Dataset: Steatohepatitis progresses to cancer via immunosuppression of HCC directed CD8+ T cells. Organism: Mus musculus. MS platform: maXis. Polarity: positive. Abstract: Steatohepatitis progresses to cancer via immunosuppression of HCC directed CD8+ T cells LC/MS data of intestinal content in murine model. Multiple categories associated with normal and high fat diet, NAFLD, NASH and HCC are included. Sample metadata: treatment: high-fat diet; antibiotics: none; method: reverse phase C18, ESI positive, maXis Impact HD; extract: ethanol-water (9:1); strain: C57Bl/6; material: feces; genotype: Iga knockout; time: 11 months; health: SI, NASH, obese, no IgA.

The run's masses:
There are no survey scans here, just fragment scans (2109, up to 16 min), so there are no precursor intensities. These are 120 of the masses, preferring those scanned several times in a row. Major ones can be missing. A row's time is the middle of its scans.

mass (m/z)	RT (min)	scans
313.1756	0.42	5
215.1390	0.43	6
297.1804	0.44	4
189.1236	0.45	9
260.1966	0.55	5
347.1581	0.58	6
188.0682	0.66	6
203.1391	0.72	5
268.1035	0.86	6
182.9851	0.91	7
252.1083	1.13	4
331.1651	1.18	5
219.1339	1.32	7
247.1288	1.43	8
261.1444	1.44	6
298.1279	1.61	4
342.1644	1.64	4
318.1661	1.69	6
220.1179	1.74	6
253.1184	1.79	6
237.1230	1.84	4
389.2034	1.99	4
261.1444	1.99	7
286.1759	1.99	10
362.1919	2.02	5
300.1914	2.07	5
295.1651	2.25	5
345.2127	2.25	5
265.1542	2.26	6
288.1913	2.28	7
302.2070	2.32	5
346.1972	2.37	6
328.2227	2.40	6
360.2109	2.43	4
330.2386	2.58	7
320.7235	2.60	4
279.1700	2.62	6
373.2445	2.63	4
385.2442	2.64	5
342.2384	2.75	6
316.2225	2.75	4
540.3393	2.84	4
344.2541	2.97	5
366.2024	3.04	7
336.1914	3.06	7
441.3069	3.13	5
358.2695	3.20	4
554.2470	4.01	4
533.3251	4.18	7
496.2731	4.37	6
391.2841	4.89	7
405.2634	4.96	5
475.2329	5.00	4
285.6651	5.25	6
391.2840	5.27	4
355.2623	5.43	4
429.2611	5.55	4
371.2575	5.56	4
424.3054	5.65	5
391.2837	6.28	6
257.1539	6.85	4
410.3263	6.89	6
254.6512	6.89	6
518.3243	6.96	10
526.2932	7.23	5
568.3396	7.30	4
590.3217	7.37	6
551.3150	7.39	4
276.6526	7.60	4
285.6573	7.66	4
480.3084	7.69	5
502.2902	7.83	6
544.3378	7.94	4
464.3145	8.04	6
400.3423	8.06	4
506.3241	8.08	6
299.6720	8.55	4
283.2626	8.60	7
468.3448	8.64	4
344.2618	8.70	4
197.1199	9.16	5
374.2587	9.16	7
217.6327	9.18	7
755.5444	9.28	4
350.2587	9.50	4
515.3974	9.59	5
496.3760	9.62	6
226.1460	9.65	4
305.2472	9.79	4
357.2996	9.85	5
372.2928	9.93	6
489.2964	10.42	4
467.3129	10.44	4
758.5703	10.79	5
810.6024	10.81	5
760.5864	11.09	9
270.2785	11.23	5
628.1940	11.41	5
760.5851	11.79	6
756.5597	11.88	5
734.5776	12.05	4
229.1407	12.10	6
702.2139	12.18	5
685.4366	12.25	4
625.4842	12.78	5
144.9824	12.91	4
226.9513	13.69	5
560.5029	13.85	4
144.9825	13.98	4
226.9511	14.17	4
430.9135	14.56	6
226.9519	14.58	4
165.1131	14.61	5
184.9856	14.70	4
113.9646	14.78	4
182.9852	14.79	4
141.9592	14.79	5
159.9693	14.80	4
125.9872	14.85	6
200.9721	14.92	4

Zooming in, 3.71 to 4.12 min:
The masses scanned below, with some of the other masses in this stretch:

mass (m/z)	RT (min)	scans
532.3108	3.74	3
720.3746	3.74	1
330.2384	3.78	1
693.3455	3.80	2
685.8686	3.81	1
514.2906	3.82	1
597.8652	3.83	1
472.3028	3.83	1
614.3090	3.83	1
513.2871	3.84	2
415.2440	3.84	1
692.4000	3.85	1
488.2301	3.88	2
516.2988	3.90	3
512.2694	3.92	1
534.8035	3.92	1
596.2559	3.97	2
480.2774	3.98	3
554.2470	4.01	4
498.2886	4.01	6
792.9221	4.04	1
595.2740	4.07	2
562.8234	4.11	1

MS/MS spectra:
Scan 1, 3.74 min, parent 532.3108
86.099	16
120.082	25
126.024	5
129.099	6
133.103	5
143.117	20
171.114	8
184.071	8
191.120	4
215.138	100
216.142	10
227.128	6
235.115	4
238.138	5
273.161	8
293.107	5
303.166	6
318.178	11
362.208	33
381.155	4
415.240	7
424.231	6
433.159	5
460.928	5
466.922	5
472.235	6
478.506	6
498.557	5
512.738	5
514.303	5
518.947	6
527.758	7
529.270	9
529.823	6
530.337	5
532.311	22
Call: Ion formula probably C27H42N5O6+. A better scan would help confirm this.
Assigned peaks:
532.311 = C27H42N5O6+ (precursor)
514.303 = C27H40N5O5+ (H2O lost)
362.208 = C19H28N3O4+
318.178 = C12H24N5O5+
303.166 = C12H23N4O5+
273.161 = C16H21N2O2+
184.071 = C7H10N3O3+
171.114 = C8H15N2O2+
120.082 = C8H10N+

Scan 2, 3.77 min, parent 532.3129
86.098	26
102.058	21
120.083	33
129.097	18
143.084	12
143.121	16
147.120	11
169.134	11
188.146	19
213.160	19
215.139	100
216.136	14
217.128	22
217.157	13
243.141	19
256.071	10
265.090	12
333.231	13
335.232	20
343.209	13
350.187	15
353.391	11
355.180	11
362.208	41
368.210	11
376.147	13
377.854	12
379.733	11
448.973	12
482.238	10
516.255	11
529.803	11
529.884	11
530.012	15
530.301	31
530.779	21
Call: Ion formula probably C27H42N5O6+.

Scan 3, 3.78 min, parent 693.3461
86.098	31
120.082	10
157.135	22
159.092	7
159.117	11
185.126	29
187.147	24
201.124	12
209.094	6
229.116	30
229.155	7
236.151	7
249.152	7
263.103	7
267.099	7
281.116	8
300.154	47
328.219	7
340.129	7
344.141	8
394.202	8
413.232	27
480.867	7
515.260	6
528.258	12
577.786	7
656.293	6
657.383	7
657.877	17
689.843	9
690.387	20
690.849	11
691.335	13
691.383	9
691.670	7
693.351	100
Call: Small ions: 159.117 C12H15+, 159.092 C10H11N2+, 120.082 C8H10N+. Often a marker: 120.082 (phenylalanine immonium); isomers are possible.

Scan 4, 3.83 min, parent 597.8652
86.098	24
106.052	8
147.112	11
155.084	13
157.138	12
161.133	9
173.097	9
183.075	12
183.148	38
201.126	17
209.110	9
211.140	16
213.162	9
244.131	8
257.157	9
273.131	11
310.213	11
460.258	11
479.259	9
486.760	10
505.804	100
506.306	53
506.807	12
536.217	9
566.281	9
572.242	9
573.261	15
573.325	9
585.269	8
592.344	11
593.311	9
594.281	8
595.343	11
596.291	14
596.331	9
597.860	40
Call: Small ions: 161.133 C12H17+.

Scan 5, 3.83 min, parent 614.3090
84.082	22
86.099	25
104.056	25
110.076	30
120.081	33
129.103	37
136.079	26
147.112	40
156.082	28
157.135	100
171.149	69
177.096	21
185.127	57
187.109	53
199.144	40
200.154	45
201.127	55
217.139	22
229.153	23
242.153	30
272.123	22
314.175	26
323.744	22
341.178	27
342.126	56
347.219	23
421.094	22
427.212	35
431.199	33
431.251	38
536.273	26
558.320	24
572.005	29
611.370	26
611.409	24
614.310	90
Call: Small ions: 156.082 C11H10N+, 129.103 C6H13N2O+, 120.081 C8H10N+. Often a marker: 120.081 (phenylalanine immonium); isomers are possible.

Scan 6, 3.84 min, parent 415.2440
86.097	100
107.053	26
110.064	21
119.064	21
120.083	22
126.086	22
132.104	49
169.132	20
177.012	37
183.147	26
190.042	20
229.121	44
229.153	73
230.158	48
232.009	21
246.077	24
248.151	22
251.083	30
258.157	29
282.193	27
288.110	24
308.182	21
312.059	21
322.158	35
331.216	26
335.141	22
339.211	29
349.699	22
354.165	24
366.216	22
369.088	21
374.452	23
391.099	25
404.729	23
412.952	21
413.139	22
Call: Small ions: 86.097 C5H12N+. Often a marker: 86.097 (leucine or isoleucine immonium); isomers are possible.

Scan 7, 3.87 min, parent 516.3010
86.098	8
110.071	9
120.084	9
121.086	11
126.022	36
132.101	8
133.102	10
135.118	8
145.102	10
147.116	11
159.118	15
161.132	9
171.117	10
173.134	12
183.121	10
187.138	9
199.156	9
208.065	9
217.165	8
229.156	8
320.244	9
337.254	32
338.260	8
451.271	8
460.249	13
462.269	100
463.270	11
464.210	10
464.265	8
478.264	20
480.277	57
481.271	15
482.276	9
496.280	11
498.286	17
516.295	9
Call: Ion formula probably C26H46NO7S+. Likely class: Steroids and steroid derivatives.
Assigned peaks:
516.295 = C26H46NO7S+ (precursor)
462.269 = C26H40NO4S+ (3 H2O lost)
460.249 = C23H40O7S+•
451.271 = C25H39O7+
337.254 = C24H33O+
320.244 = C16H34NO5+
208.065 = C7H14NO4S+
183.121 = C11H19S+
173.134 = C13H17+
171.117 = C13H15+
161.132 = C12H17+
159.118 = C12H15+
147.116 = C11H15+
145.102 = C11H13+
135.118 = C10H15+
133.102 = C10H13+
126.022 = C2H8NO3S+
121.086 = C5H13O3+
120.084 = C5H14NS+
Possible structures for C26H45NO7S [M+H]+ (probability):
taurohyocholic acid, CC(CCC(=O)NCCS(=O)(=O)O)C1CCC2C3C(O)C(O)C4CC(O)CCC4(C)C3CCC12C, p=0.14
CC(CCC(=O)NCCS(=O)(=O)O)C1CCC2C3(O)CCC4CC(O)CCC4(C)C3CC(O)C12C, p=0.06
none of these, p=0.80

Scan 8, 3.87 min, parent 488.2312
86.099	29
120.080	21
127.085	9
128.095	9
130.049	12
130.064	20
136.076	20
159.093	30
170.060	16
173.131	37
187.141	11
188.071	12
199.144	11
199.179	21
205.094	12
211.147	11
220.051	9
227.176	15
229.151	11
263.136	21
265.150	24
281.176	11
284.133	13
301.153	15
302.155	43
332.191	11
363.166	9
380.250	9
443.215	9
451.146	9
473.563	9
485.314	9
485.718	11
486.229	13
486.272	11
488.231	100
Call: Ion formula probably C27H30N5O4+. A better scan would help confirm this.

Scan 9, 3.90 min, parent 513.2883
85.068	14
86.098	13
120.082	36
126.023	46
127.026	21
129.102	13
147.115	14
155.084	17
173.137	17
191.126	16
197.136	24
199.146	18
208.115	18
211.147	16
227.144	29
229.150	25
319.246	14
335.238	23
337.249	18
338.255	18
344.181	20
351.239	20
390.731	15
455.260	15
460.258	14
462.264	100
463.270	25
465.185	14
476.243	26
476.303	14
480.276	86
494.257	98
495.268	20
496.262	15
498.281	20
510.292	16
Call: Precursor loses C6H10O5 to 351.239. Small ions: 120.082 C8H10N+. Often a marker: 120.082 (phenylalanine immonium); isomers are possible.

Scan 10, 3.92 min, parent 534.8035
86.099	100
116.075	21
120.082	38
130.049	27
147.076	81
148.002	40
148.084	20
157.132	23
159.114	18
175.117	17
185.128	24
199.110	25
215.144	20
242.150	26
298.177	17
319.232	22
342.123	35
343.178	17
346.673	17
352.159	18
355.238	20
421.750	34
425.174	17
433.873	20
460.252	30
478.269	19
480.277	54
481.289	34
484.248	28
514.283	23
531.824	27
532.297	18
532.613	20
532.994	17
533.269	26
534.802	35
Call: Small ions: 147.076 C5H11N2O3+, 120.082 C8H10N+. Often a marker: 120.082 (phenylalanine immonium); isomers are possible.

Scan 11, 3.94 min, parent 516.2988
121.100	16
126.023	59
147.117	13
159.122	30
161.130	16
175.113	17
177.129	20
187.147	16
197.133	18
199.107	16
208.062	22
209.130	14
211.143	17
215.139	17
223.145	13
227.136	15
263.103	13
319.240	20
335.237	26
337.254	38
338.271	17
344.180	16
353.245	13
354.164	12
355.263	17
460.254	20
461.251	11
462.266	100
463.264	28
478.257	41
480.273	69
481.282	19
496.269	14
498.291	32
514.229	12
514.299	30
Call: Likely formula C26H45NO7S ([M+H]+, ion C26H46NO7S+).

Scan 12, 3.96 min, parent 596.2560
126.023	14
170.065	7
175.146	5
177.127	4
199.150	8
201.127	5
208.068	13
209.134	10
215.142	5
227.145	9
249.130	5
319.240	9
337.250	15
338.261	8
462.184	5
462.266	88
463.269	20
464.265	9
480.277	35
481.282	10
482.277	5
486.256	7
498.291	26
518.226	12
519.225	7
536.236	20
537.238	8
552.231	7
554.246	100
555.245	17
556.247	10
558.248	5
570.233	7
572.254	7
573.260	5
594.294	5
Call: [M+H]+ of C26H45NO10S2; a weak lead is 3-Sulfocholyltaurine, CC(CCC(=O)NCCS(=O)(=O)O)C1CCC2C3C(O)CC4CC(OS(=O)(=O)O)CCC4(C)C3CC(O)C12C or something close to it. Likely class: Steroids and steroid derivatives.
Assigned peaks:
554.246 = C24H44NO9S2+ (C2H2O lost)
552.231 = C24H42NO9S2+ (C2H4O lost)
536.236 = C24H42NO8S2+ (C2H4O2 lost)
518.226 = C24H40NO7S2+ (C2H6O3 lost)
498.291 = C26H44NO6S+ (H2O4S lost)
482.277 = C25H40NO8+
464.265 = C25H38NO7+
462.184 = C17H36NO9S2+
209.134 = C16H17+
199.150 = C15H19+
126.023 = C2H8NO3S+
Possible structures for C26H45NO10S2 [M+H]+ (probability):
3-Sulfocholyltaurine, CC(CCC(=O)NCCS(=O)(=O)O)C1CCC2C3C(O)CC4CC(OS(=O)(=O)O)CCC4(C)C3CC(O)C12C, p=0.19
none of these, p=0.81

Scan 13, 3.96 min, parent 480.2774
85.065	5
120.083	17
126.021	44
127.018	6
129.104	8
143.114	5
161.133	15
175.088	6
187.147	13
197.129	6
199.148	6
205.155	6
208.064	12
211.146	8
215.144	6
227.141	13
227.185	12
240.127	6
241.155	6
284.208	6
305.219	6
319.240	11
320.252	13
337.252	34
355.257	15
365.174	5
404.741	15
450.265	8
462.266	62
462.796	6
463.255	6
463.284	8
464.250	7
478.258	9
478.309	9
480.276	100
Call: Comes out with scan 11, and the two masses fit one molecule, C26H45NO7S, as [M+H]+ there and [M+H-2H2O]+ here. Without that clue: Small ions: 161.133 C12H17+, 85.065 C5H9O+.

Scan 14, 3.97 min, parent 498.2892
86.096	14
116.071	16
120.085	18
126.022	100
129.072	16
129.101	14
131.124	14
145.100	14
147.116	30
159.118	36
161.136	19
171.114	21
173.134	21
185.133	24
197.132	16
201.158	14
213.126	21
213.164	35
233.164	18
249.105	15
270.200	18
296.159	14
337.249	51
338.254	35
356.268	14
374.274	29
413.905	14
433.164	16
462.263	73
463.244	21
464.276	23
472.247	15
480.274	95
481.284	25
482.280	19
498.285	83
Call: Small ions: 173.134 C13H17+, 159.118 C12H15+, 116.071 C5H10NO2+, 86.096 C5H12N+.

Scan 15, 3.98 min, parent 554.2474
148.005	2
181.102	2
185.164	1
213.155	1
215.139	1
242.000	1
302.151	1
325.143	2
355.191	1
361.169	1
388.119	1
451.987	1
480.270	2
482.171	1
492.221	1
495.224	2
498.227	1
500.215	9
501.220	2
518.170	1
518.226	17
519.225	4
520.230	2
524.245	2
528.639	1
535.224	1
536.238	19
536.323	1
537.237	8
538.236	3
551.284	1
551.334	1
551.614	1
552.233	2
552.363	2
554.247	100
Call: Precursor loses H2O to 536.238. Formula candidates: C27H35F3N3O6+, score 0.17.

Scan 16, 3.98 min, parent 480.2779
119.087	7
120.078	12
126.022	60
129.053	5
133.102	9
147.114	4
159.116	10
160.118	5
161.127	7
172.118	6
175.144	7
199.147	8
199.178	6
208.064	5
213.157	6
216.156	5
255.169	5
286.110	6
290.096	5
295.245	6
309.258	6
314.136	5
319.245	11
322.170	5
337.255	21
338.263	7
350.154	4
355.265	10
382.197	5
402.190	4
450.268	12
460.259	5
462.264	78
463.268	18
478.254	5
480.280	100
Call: Comes out with scan 11, and together they fit one molecule, C26H45NO7S, as [M+H]+ there and [M+H-2H2O]+ here. So this ion is probably C26H42NO5S+.
Assigned peaks:
480.280 = C26H42NO5S+ (precursor)
450.268 = C25H40NO4S+ (CH2O lost)
355.265 = C24H35O2+
337.255 = C24H33O+
322.170 = C14H28NO5S+
319.245 = C21H35S+
309.258 = C23H33+
295.245 = C22H31+
208.064 = C7H14NO4S+
133.102 = C10H13+
126.022 = C2H8NO3S+

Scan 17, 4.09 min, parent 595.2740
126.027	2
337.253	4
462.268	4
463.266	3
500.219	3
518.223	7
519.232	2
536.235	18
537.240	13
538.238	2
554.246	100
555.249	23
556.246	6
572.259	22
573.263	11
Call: Formula candidates: C33H38F3N4OS+, score 0.09.

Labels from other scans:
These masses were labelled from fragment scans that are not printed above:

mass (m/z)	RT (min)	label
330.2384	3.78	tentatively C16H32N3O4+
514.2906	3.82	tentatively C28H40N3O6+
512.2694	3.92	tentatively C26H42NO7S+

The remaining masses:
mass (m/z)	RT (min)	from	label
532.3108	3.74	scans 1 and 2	tentatively C27H42N5O6+
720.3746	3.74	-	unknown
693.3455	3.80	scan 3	unknown
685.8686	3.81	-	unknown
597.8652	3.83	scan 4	unknown
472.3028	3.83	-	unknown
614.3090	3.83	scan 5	unknown
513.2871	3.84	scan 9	unknown
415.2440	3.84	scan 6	unknown
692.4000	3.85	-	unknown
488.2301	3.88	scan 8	tentatively C27H30N5O4+
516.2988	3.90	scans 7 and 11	probably C26H45NO7S [M+H]+
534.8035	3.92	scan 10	unknown
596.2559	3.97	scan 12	tentatively 3-Sulfocholyltaurine or an isomer, C26H45NO10S2 [M+H]+
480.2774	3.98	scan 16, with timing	probably [M+H-2H2O]+ of the molecule that gives 516.2988 (C26H45NO7S)
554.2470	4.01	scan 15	unknown
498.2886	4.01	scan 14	unknown
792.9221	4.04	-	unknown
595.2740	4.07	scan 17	unknown
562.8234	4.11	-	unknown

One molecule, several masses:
- At 3.90 min, 2 masses probably come from one molecule, C26H45NO7S: 516.2988 [M+H]+ and 480.2774 [M+H-2H2O]+.